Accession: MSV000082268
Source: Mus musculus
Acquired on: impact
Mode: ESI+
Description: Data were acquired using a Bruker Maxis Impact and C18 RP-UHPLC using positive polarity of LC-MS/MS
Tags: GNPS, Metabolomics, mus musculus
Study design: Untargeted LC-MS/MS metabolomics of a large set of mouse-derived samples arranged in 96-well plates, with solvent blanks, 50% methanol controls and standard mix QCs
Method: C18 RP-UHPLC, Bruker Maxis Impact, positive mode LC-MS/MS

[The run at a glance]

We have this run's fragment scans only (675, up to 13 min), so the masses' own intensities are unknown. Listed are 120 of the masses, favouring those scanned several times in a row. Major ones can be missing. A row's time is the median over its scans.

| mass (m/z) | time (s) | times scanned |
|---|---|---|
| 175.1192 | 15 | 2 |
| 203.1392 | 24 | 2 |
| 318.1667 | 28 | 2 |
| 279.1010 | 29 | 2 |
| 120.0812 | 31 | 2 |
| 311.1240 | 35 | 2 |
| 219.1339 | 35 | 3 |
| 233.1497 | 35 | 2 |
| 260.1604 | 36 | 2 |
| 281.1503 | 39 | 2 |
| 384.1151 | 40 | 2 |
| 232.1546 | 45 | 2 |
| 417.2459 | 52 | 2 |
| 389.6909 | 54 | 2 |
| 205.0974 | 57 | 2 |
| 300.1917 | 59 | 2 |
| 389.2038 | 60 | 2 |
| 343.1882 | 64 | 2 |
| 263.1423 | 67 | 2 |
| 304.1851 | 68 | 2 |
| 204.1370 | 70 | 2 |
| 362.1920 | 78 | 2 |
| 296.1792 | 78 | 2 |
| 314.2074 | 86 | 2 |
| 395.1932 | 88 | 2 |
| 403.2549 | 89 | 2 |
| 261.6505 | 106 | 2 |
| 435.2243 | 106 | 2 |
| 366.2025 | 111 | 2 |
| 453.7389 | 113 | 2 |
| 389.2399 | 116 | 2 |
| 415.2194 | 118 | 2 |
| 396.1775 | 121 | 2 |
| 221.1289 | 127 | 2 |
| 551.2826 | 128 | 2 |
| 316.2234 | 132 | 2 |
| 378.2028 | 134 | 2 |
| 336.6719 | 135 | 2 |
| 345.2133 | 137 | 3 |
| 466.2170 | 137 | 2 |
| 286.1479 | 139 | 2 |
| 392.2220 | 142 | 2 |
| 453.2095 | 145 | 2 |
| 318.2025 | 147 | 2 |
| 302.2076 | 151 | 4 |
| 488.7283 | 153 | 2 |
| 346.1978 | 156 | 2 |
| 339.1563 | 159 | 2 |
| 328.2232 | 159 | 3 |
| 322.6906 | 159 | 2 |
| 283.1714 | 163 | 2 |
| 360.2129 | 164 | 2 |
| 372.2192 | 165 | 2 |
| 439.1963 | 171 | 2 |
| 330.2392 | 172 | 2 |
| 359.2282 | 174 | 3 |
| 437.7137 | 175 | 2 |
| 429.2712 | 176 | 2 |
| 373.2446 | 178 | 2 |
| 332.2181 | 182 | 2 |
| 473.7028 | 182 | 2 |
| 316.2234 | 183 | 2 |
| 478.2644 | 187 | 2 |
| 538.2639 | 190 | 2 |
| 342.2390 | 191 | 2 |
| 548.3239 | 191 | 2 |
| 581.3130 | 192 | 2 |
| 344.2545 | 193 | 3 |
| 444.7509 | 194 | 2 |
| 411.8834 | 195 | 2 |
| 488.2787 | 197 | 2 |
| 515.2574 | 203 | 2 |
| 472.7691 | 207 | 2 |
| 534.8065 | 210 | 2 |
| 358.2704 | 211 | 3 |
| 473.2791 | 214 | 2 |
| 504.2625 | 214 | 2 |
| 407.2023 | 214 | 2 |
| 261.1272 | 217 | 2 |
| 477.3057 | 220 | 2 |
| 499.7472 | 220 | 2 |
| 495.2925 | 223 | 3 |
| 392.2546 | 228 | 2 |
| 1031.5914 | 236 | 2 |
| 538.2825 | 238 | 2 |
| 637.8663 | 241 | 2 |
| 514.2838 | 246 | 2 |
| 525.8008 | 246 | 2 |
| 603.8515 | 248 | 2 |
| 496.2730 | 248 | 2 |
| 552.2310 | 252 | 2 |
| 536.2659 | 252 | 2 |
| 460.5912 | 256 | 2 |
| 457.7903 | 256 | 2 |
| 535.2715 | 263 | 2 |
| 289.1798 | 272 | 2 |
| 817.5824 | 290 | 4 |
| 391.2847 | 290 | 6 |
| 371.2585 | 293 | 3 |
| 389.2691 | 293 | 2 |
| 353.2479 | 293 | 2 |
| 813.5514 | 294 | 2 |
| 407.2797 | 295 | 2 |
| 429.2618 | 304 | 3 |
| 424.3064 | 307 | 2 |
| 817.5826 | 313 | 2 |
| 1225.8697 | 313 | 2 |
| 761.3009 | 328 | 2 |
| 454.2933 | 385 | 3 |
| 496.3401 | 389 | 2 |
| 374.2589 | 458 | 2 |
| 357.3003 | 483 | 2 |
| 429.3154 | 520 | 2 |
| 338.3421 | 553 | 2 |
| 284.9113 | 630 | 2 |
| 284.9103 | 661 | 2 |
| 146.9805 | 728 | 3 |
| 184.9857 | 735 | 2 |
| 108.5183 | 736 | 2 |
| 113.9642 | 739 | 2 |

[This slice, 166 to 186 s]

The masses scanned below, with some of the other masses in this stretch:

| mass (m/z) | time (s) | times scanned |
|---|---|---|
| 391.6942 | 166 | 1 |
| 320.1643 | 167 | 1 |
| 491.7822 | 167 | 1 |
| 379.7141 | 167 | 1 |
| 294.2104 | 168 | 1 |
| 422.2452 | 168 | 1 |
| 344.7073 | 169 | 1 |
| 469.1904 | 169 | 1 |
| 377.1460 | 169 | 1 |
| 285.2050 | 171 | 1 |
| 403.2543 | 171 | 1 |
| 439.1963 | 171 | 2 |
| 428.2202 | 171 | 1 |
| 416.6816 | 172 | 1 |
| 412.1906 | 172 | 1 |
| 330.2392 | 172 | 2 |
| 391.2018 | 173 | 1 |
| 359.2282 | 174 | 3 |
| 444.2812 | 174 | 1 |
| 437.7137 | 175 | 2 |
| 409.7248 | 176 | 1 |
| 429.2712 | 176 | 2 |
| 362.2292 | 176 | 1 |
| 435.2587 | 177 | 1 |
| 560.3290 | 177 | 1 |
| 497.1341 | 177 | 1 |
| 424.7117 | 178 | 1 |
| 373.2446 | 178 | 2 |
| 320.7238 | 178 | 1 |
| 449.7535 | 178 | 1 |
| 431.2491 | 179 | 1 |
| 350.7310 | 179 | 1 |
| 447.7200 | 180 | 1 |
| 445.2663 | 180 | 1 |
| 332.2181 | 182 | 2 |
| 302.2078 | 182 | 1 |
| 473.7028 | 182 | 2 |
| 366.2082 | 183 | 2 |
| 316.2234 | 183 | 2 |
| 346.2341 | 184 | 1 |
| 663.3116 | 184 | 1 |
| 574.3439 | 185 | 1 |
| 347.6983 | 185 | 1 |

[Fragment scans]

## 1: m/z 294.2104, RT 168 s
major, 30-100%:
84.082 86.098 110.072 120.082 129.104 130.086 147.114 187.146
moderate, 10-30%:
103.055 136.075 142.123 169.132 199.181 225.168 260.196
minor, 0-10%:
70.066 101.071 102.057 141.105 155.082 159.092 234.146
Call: Formula: undetermined. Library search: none.

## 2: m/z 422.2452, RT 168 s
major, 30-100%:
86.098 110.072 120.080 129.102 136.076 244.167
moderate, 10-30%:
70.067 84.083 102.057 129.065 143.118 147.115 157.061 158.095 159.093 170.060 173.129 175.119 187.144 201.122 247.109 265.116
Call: Fragments with one fitting formula: 173.129 C8H17N2O2+, 159.093 C10H11N2+, 157.061 C6H9N2O3+, 143.118 C7H15N2O+, 110.072 C5H8N3+. Possible markers: 159.093 (tryptophan immonium), 110.072 (histidine immonium). Formula: undetermined. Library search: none.

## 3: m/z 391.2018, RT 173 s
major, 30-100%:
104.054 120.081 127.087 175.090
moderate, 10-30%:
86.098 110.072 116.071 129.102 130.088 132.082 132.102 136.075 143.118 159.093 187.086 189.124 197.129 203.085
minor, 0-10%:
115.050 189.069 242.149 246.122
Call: Fragments with one fitting formula: 143.118 C7H15N2O+, 132.102 C6H14NO2+, 127.087 C6H11N2O+, 115.050 C4H7N2O2+. Formula: undetermined. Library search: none.

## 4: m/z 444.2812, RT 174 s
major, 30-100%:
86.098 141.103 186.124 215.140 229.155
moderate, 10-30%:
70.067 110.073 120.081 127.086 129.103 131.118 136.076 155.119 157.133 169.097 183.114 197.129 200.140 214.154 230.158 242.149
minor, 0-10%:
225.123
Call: Ion formula probably C20H38N5O6+. This scan alone may not settle the call. Estimated probability 0.70.
Annotated peaks:
127.086 C6H11N2O+
131.118 C6H15N2O+
141.103 C7H13N2O+
155.119 C8H15N2O+
157.133 C8H17N2O+
169.097 C8H13N2O2+
183.114 C9H15N2O2+
186.124 C8H16N3O2+
197.129 C10H17N2O2+
200.140 C9H18N3O2+
215.140 C10H19N2O3+
225.123 C11H17N2O3+
229.155 C11H21N2O3+

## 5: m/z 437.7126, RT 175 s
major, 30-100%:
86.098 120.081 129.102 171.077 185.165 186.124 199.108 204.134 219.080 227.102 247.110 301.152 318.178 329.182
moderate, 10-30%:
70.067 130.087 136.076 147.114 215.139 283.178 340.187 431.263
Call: Fragments with one fitting formula: 171.077 C7H11N2O3+, 130.087 C6H12NO2+. Formula: undetermined. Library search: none.

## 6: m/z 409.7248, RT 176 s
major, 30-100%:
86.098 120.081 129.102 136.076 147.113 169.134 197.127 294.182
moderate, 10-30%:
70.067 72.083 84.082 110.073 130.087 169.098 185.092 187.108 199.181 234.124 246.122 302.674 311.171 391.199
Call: Fragments with one fitting formula: 169.134 C9H17N2O+, 169.098 C8H13N2O2+, 147.113 C6H15N2O2+. Formula: undetermined. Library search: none.

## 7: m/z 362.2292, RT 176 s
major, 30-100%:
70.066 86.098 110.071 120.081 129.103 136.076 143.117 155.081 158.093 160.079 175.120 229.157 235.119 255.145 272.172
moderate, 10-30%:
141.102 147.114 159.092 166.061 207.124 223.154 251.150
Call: Fragments with one fitting formula: 159.092 C10H11N2+, 110.071 C5H8N3+. Possible markers: 159.092 (tryptophan immonium), 110.071 (histidine immonium). Formula: undetermined. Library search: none.

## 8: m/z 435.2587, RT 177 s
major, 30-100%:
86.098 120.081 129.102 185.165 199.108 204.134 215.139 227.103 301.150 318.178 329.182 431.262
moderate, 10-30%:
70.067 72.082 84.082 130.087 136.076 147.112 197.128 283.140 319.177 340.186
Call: Fragments with one fitting formula: 130.087 C6H12NO2+. Formula: undetermined. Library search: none.

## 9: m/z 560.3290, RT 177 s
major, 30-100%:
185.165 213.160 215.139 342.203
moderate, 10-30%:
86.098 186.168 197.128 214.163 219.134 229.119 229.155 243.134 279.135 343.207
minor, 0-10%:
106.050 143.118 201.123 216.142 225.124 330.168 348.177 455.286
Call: Tentatively CCC(C)C(NC(=O)C(NC(=O)C(CC(C)C)NC(=O)C(N)CCC(=O)O)C(C)C)C(=O)NC(CO)C(=O)O or a related isomer (C25H45N5O9, [M+H]+). Estimated probability 0.52.
Annotated peaks:
106.050 C3H8NO3+
143.118 C7H15N2O+
185.165 C10H21N2O+
197.128 C10H17N2O2+
201.123 C9H17N2O3+
213.160 C11H21N2O2+
215.139 C10H19N2O3+
219.134 C9H19N2O4+
225.124 C11H17N2O3+
229.119 C10H17N2O4+
229.155 C11H21N2O3+
243.134 C11H19N2O4+
279.135 C14H19N2O4+
342.203 C16H28N3O5+
348.177 C14H26N3O7+
455.286 C22H39N4O6+

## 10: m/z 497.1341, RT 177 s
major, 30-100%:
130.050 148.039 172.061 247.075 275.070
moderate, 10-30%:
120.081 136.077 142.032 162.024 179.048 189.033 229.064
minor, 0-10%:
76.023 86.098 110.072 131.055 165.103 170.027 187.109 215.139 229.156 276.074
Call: Ion C20H25N4O9S+, likely [M+H]+ of C20H24N4O9S; structure open. Estimated probability 0.79. Class: Carboxylic acids and derivatives.
Ranked candidates for C20H24N4O9S [M+H]+:
CC(=O)NC(CCC(=O)NC(CSC(=O)c1ccccc1NC=O)C(=O)NCC(=O)O)C(=O)O (in silico), p=10%
not listed, p=90%
Annotated peaks:
110.072 C5H8N3+
130.050 C5H8NO3+
142.032 C6H8NOS+
148.039 C8H6NO2+
165.103 C9H13N2O+
170.027 C7H8NO2S+
172.061 C7H10NO4+
179.048 C5H11N2O3S+
187.109 C8H15N2O3+
215.139 C10H19N2O3+
229.064 C9H13N2O3S+

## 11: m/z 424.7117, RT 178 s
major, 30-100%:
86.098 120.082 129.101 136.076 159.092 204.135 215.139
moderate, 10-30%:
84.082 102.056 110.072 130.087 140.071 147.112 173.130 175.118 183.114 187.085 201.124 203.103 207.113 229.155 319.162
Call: Fragments with one fitting formula: 159.092 C10H11N2+, 140.071 C7H10NO2+, 130.087 C6H12NO2+, 110.072 C5H8N3+. Possible markers: 159.092 (tryptophan immonium), 110.072 (histidine immonium). Formula: undetermined. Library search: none.

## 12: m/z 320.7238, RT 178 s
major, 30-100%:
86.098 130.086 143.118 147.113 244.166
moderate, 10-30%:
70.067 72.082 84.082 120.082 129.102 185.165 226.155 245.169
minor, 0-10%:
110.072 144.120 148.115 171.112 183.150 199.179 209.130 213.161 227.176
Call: Formula: undetermined. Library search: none.

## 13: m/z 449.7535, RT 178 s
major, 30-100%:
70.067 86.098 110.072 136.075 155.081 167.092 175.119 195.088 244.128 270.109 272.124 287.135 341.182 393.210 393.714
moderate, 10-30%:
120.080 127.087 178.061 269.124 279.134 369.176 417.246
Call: Fragments with one fitting formula: 167.092 C6H15O5+, 127.087 C6H11N2O+, 110.072 C5H8N3+. Possible markers: 110.072 (histidine immonium). Formula: undetermined. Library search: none.

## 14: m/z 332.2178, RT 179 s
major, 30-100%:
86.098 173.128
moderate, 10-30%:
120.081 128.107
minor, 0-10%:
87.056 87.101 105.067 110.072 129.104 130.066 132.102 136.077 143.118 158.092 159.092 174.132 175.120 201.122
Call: Ion formula probably C15H30N3O5+. Estimated probability 0.68.
Ranked candidates for C15H29N3O5 [M+H]+:
Ser-Leu-Leu, CC(C)CC(NC(=O)C(CC(C)C)NC(=O)C(N)CO)C(=O)O, p=15%
Ser-Ile-Ile, CCC(C)C(NC(=O)C(NC(=O)C(N)CO)C(C)CC)C(=O)O, p=4%
Thr-Val-Leu, CC(C)CC(NC(=O)C(NC(=O)C(N)C(C)O)C(C)C)C(=O)O, p=4%
Ser-Ile-Leu, CCC(C)C(NC(=O)C(N)CO)C(=O)NC(CC(C)C)C(=O)O, p=4%
Ser-Leu-Ile, CCC(C)C(NC(=O)C(CC(C)C)NC(=O)C(N)CO)C(=O)O, p=3%
not listed, p=70%
Annotated peaks:
128.107 C7H14NO+
159.092 C10H11N2+
173.128 C8H17N2O2+

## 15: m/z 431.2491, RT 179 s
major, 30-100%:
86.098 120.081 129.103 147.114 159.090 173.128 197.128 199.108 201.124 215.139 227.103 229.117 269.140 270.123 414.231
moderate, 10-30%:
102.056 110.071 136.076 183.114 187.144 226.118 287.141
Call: Ion formula probably C19H35N4O7+. This scan alone may not settle the call. Estimated probability 0.72.
Annotated peaks:
102.056 C4H8NO2+
110.071 C5H8N3+
147.114 C6H15N2O2+
173.128 C8H17N2O2+
183.114 C9H15N2O2+
187.144 C9H19N2O2+
197.128 C10H17N2O2+
199.108 C9H15N2O3+
201.124 C9H17N2O3+
215.139 C10H19N2O3+
227.103 C10H15N2O4+
269.140 C14H21O5+
270.123 C12H18N2O5+•

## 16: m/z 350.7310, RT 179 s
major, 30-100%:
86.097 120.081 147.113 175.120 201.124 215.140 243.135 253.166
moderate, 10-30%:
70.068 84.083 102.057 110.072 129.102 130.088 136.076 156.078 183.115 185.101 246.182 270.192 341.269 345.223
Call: Fragments with one fitting formula: 147.113 C6H15N2O2+, 110.072 C5H8N3+. Possible markers: 110.072 (histidine immonium). Formula: undetermined. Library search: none.

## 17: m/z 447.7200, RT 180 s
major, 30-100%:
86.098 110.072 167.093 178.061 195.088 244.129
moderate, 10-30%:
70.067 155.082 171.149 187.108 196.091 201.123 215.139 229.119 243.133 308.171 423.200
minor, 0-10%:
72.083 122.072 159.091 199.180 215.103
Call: Fragments with one fitting formula: 171.149 C9H19N2O+, 167.093 C7H11N4O+, 155.082 C7H11N2O2+. Formula: undetermined. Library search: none.

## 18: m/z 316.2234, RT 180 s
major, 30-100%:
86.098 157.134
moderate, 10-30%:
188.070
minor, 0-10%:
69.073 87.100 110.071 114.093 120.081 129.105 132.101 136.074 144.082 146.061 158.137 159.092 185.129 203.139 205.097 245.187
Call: Ion formula probably C15H30N3O4+. This scan alone may not settle the call.

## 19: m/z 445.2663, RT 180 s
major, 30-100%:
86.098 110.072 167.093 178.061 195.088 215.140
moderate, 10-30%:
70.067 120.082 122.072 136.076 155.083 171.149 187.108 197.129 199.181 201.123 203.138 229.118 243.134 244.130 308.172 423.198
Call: Ion C20H37N4O7+, likely [M+H]+ of C20H36N4O7; structure open. This scan alone may not settle the call. Estimated probability 0.89.
Annotated peaks:
110.072 C5H8N3+
122.072 C6H8N3+
155.083 C7H11N2O2+
167.093 C7H11N4O+
171.149 C9H19N2O+
178.061 C8H8N3O2+
187.108 C8H15N2O3+
197.129 C10H17N2O2+
199.181 C11H23N2O+
201.123 C9H17N2O3+
215.140 C10H19N2O3+
229.118 C10H17N2O4+
243.134 C11H19N2O4+
244.130 C10H18N3O4+

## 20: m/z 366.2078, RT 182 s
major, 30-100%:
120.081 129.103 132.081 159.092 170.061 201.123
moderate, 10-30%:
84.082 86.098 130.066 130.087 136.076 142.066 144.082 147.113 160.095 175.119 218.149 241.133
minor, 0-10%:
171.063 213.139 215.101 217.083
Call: Fragments with one fitting formula: 159.092 C10H11N2+, 147.113 C6H15N2O2+, 142.066 C10H8N+, 132.081 C9H10N+, 130.087 C6H12NO2+, 130.066 C9H8N+. Possible markers: 159.092 (tryptophan immonium), 130.066 (indole methylene). Formula: undetermined. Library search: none.

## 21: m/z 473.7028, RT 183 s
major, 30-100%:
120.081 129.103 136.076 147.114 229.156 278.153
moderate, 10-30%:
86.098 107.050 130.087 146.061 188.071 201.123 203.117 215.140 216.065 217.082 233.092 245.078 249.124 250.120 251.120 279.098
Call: Fragments with one fitting formula: 130.087 C6H12NO2+, 107.050 C7H7O+. Formula: undetermined. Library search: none.

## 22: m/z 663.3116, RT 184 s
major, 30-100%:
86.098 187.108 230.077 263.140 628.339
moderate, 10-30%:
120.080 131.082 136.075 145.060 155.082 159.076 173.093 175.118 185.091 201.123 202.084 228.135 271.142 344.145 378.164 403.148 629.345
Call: Fragments with one fitting formula: 173.093 C7H13N2O3+, 159.076 C6H11N2O3+, 155.082 C7H11N2O2+, 131.082 C5H11N2O2+. Formula: undetermined. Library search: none.

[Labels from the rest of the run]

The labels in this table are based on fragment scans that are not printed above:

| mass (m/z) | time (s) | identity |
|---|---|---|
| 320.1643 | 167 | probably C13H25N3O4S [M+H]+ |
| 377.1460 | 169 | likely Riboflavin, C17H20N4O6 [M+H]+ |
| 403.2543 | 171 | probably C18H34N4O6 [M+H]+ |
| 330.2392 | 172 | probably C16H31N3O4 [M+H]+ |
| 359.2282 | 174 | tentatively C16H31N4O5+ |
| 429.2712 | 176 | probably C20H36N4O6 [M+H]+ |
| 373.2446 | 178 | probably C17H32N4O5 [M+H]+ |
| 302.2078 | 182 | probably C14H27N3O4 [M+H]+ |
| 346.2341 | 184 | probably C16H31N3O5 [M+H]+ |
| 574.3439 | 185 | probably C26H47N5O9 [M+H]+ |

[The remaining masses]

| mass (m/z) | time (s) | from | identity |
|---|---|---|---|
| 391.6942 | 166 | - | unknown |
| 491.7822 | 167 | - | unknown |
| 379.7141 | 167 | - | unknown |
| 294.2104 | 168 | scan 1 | unknown |
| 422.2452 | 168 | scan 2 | unknown |
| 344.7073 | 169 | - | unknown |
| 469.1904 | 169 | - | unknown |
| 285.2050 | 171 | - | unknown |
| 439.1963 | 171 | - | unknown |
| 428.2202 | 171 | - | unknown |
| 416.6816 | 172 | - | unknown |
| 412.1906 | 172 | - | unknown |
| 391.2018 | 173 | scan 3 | unknown |
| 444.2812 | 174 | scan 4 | tentatively C20H38N5O6+ |
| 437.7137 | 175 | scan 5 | unknown |
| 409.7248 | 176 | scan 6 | unknown |
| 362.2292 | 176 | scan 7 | unknown |
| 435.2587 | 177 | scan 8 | unknown |
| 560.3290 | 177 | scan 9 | tentatively CCC(C)C(NC(=O)C(NC(=O)C(CC(C)C)NC(=O)C(N)CCC(=O)O)C(C)C)C(=O)NC(CO)C(=O)O or an isomer, C25H45N5O9 [M+H]+ |
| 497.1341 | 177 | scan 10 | probably C20H24N4O9S [M+H]+ |
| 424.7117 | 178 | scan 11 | unknown |
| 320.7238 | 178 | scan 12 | unknown |
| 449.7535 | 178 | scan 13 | unknown |
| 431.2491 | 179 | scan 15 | tentatively C19H35N4O7+ |
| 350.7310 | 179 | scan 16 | unknown |
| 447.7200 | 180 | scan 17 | unknown |
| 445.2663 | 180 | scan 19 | probably C20H36N4O7 [M+H]+ |
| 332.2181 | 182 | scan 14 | tentatively C15H30N3O5+ |
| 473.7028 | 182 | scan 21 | unknown |
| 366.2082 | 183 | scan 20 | unknown |
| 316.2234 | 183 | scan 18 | tentatively C15H30N3O4+ |
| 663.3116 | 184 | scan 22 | unknown |
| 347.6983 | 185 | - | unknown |